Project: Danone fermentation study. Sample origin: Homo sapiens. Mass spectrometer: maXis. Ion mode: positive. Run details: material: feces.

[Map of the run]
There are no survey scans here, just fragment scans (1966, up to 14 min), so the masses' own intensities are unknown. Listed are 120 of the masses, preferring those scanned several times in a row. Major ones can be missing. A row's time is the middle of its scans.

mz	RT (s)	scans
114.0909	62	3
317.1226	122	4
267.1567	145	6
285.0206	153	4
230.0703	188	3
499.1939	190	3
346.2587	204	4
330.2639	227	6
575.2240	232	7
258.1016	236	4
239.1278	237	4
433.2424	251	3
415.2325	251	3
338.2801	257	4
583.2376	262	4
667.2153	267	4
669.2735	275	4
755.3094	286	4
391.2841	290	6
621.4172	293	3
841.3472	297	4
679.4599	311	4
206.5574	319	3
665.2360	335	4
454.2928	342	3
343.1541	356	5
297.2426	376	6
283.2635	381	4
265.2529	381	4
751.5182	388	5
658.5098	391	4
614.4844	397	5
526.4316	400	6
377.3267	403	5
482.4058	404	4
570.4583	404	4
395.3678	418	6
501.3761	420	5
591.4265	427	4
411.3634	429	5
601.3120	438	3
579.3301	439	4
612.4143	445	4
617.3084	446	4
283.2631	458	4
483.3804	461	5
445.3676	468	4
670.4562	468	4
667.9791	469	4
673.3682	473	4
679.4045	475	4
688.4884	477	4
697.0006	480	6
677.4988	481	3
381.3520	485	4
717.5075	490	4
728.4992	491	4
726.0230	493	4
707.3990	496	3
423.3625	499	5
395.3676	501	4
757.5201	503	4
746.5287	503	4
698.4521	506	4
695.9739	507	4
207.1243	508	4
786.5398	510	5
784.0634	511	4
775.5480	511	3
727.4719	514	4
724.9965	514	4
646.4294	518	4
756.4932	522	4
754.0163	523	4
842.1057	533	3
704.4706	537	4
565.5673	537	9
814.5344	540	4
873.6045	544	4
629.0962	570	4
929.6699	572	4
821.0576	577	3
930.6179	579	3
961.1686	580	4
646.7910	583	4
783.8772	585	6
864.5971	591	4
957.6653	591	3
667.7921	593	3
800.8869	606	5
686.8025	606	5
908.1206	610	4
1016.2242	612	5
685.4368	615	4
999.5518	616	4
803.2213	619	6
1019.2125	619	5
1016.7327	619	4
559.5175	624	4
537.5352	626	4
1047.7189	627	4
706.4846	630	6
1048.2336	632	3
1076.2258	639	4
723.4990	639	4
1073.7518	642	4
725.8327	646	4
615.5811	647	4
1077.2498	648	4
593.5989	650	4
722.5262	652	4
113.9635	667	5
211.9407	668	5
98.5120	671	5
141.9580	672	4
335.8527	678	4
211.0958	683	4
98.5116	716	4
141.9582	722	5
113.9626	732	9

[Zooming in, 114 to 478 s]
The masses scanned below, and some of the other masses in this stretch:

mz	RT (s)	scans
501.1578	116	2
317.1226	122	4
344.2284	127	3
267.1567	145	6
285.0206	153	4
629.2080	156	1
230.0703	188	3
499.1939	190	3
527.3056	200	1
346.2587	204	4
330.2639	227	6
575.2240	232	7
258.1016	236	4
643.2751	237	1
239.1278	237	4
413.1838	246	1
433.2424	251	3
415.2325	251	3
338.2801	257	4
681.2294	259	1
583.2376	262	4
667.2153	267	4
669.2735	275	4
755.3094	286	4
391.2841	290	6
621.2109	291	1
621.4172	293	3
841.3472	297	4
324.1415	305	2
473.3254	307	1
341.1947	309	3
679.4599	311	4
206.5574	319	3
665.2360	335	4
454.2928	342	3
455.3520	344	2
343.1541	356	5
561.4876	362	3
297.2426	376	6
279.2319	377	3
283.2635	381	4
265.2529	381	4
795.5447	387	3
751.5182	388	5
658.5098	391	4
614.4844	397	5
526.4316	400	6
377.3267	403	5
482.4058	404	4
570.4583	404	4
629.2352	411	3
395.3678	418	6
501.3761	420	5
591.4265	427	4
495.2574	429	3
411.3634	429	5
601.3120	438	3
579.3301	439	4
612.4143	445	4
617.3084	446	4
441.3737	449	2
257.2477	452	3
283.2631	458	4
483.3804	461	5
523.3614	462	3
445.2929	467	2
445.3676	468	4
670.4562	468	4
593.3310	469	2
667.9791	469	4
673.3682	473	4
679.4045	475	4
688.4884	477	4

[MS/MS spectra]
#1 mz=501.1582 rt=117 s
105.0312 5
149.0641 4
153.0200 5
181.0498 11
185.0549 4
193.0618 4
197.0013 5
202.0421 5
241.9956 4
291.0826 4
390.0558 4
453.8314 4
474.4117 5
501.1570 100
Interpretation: Tentative composition C20H30NaO13+. A better scan would help confirm this.

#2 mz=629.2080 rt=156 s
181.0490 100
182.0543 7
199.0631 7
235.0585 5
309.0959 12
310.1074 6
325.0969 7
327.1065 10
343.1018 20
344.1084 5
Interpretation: C28H37O16+; most likely C28H36O16 as [M+H]+. No structure assigned. Confidence 0.95. Likely class: Tannins.
Fragment ions:
  m/z 181.0490 C9H9O4+
  m/z 235.0585 C12H11O5+
  m/z 309.0959 C15H17O7+
  m/z 327.1065 C15H19O8+
  m/z 343.1018 C15H19O9+

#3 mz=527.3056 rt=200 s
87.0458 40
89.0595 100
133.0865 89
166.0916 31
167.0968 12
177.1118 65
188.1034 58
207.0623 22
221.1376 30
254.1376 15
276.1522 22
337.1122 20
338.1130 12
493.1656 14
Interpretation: Ion formula C24H47O12+; adduct and structure open. Confidence 0.91.
Fragment ions:
  m/z 89.0595 C4H9O2+
  m/z 133.0865 C6H13O3+
  m/z 177.1118 C8H17O4+
  m/z 221.1376 C10H21O5+

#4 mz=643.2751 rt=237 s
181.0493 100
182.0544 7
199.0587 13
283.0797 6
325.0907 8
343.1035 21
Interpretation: Ion formula C34H43O12+; adduct and structure open. Confidence 0.97.
Fragment ions:
  m/z 181.0493 C9H9O4+
  m/z 199.0587 C9H11O5+
  m/z 283.0797 C13H15O7+
  m/z 325.0907 C15H17O8+
  m/z 343.1035 C15H19O9+

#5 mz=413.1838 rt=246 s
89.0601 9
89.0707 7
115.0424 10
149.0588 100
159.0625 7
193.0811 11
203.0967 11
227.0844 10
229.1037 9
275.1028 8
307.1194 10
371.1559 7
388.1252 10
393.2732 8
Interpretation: Tentative composition C21H25N4O5+. A better scan would help confirm this. Confidence 0.73.
Fragment ions:
  m/z 89.0707 C3H9N2O+
  m/z 149.0588 C9H9O2+
  m/z 193.0811 C6H13N2O5+
  m/z 227.0844 C18H11+
  m/z 275.1028 C14H15N2O4+
  m/z 307.1194 C17H15N4O2+

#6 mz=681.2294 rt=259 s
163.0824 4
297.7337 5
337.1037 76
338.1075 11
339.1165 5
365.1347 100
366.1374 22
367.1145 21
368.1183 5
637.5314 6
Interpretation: Candidate ion formulas, none certain: C34H37N2O13+, score 0.09. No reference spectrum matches.

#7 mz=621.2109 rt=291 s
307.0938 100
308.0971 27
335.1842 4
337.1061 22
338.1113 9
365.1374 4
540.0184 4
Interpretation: Candidate ion formulas, none certain: C25H37N2O16+, score 0.13. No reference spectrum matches.

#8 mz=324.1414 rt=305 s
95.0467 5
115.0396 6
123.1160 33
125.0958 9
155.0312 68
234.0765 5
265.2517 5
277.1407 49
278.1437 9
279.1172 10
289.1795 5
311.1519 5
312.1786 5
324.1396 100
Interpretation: C14H23NNaO6+; most likely C14H23NO6 as [M+Na]+. No structure assigned. Confidence 0.91.
Fragment ions:
  m/z 95.0467 C4H8NaO+
  m/z 115.0396 C5H7O3+
  m/z 123.1160 C9H15+
  m/z 125.0958 C8H13O+
  m/z 155.0312 C5H8NaO4+
  m/z 324.1396 precursor

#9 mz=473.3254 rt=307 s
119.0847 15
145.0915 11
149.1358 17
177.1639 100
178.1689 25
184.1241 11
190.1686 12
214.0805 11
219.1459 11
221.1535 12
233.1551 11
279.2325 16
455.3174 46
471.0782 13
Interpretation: Ion formula C29H45O5+; adduct and structure open. Confidence 0.91.
Fragment ions:
  m/z 119.0847 C9H11+
  m/z 177.1639 C13H21+
  m/z 184.1241 C14H16+•
  m/z 221.1535 C14H21O2+
  m/z 279.2325 C18H31O2+
  m/z 455.3174 C29H43O4+ (H2O lost)

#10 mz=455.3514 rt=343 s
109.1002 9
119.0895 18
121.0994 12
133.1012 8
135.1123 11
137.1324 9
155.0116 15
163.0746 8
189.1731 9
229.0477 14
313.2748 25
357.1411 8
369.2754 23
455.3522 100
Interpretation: Ion formula C30H47O3+; adduct and structure open.

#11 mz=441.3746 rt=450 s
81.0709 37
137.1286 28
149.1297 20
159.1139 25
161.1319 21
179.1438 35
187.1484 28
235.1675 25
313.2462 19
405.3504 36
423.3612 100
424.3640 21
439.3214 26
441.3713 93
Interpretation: Tentative composition C30H49O2+.

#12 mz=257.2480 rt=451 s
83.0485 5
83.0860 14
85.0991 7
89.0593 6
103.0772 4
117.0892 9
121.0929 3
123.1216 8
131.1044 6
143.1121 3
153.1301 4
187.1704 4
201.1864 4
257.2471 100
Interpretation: Ion formula C16H33O2+; adduct and structure open.

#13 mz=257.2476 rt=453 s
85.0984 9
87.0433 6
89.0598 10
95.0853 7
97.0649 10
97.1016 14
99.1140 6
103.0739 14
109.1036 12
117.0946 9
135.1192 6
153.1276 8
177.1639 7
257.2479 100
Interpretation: C16H33O2+; most likely C16H32O2 as [M+H]+. No structure assigned.

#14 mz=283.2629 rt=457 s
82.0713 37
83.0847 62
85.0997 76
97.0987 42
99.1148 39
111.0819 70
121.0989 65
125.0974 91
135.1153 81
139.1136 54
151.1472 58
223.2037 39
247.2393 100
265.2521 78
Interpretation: Ion formula C18H35O2+; adduct and structure open.

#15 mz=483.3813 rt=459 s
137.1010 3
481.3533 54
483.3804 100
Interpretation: Tentative composition C30H52NaO3+. A better scan would help confirm this.

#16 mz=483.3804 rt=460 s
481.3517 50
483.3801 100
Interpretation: Tentative composition C30H52NaO3+. A better scan would help confirm this.

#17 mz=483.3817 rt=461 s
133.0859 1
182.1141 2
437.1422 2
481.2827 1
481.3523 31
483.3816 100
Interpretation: Tentative composition C30H52NaO3+. A better scan would help confirm this.

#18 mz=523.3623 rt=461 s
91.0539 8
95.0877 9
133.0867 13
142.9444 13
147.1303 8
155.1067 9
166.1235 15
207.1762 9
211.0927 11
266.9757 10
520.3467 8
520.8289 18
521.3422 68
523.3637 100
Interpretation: Tentative composition C30H51O7+. A better scan would help confirm this.

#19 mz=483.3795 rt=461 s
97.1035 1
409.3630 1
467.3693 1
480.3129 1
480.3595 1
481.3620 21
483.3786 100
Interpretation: Tentative composition C30H52NaO3+. A better scan would help confirm this.

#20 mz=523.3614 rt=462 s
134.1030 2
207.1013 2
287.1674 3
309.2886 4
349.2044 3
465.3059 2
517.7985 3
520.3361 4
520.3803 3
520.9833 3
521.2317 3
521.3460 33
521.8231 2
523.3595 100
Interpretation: Tentative composition C30H51O7+. A better scan would help confirm this.

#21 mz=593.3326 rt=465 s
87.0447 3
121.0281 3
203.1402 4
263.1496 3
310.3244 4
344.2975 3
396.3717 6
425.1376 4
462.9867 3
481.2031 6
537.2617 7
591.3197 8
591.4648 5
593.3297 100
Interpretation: Tentative composition C33H45N4O6+. This spectrum alone may not be enough to confirm it.

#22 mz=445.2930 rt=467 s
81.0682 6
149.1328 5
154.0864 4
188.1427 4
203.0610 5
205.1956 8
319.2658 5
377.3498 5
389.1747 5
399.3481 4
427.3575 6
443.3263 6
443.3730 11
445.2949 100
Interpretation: Tentative composition C25H42NaO5+. Another ion of the same compound would help confirm this.

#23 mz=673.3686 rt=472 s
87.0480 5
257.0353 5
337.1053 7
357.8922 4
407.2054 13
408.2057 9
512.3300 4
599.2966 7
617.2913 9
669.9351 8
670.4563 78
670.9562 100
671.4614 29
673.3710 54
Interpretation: Tentative composition C39H54NaO8+. Another ion of the same compound would help confirm this. Some main peaks are unassigned, so the spectrum may be mixed.

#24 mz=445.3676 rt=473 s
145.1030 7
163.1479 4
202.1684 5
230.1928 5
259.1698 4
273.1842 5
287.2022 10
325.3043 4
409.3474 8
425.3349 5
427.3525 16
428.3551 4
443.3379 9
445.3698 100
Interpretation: Tentative composition C29H49O3+.

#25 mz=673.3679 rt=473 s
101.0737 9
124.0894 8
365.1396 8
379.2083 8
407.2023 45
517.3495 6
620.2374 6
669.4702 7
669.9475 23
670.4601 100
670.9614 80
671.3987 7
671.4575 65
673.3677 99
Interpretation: Tentative composition C39H54NaO8+. Another ion of the same compound would help confirm this. Some main peaks are unassigned, so the spectrum may be mixed.

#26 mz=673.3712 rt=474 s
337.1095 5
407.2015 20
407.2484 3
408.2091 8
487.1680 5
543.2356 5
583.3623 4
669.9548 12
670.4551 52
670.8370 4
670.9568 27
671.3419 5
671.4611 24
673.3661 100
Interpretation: Tentative composition C39H54NaO8+. Another ion of the same compound would help confirm this.

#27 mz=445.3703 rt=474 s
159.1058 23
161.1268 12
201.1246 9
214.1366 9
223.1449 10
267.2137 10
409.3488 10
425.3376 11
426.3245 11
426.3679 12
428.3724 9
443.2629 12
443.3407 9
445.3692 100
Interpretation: Tentative composition C29H49O3+. A better scan would help confirm this.

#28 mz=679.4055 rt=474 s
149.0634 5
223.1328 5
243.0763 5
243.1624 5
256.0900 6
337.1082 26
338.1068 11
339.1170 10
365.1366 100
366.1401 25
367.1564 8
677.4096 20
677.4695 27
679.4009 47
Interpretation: Tentative composition C37H59O11+. A better scan would help confirm this. Confidence 0.78.
Fragment ions:
  m/z 223.1328 C13H19O3+
  m/z 337.1082 C20H17O5+
  m/z 339.1170 C27H15+
  m/z 365.1366 C22H21O5+
  m/z 679.4009 precursor

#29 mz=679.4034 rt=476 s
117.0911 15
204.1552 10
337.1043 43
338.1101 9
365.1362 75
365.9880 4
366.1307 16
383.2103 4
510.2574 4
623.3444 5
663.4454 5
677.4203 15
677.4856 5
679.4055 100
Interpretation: Tentative composition C37H59O11+. A better scan would help confirm this. Confidence 0.78.
Fragment ions:
  m/z 117.0911 C6H13O2+
  m/z 365.1362 C22H21O5+
  m/z 366.1307 C18H22O8+•
  m/z 623.3444 C33H51O11+ (C4H8 lost)
  m/z 679.4055 precursor

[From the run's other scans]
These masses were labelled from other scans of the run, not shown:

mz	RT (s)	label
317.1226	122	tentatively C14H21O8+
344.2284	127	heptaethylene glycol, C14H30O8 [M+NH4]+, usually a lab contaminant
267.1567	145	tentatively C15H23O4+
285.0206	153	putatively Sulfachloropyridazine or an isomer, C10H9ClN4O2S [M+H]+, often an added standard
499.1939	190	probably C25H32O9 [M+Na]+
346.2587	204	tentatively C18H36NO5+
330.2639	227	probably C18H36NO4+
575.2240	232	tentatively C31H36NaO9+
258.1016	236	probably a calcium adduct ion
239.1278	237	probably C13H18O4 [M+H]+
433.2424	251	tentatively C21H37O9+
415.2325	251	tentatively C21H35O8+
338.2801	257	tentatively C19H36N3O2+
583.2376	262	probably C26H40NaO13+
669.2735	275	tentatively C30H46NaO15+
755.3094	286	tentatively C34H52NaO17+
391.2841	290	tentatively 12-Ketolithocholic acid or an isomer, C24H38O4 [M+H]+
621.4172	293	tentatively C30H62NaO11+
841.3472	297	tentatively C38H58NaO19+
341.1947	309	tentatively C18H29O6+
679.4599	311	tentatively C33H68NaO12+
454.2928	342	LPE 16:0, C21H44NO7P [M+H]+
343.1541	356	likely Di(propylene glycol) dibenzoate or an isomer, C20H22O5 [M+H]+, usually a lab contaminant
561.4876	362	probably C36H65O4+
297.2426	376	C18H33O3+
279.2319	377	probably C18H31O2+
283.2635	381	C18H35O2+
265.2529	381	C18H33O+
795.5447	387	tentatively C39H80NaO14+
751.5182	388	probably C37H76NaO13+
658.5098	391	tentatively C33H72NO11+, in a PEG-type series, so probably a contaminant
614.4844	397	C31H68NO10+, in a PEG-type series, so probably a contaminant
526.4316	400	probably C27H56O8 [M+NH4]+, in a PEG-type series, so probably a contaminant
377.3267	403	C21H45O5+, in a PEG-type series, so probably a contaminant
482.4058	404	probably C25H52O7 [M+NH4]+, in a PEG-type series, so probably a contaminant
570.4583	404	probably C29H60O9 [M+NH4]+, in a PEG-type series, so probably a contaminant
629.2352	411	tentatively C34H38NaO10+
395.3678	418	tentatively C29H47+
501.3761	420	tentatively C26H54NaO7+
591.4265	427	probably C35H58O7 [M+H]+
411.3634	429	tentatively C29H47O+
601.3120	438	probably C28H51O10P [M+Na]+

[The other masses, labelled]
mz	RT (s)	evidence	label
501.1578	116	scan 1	tentatively C20H30NaO13+
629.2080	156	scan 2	probably C28H36O16 [M+H]+
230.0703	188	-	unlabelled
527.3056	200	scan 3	C24H47O12+, in a PEG-type series, so probably a contaminant
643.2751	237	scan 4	C34H43O12+
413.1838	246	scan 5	tentatively C21H25N4O5+
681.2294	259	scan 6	unlabelled
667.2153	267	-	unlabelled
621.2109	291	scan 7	unlabelled
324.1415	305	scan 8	probably C14H23NO6 [M+Na]+
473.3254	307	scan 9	C29H45O5+
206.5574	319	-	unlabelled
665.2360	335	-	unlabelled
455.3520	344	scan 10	probably C30H47O3+
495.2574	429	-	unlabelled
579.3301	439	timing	probably [M+H]+ of the molecule that gives 601.3120 (C28H51O10P)
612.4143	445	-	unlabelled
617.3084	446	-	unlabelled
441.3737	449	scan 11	tentatively C30H49O2+
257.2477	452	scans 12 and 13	probably C16H32O2 [M+H]+
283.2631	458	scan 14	probably C18H35O2+
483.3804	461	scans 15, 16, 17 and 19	tentatively C30H52NaO3+
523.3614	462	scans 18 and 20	tentatively C30H51O7+
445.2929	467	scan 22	tentatively C25H42NaO5+
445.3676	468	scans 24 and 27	tentatively C29H49O3+
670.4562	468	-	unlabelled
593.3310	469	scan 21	tentatively C33H45N4O6+
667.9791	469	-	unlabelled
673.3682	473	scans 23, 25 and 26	tentatively C39H54NaO8+ (the spectrum may be mixed)
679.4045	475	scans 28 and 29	tentatively C37H59O11+
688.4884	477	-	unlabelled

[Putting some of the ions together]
- At 438 s, 2 masses probably come from one molecule, C28H51O10P: 601.3120 [M+Na]+ and 579.3301 [M+H]+.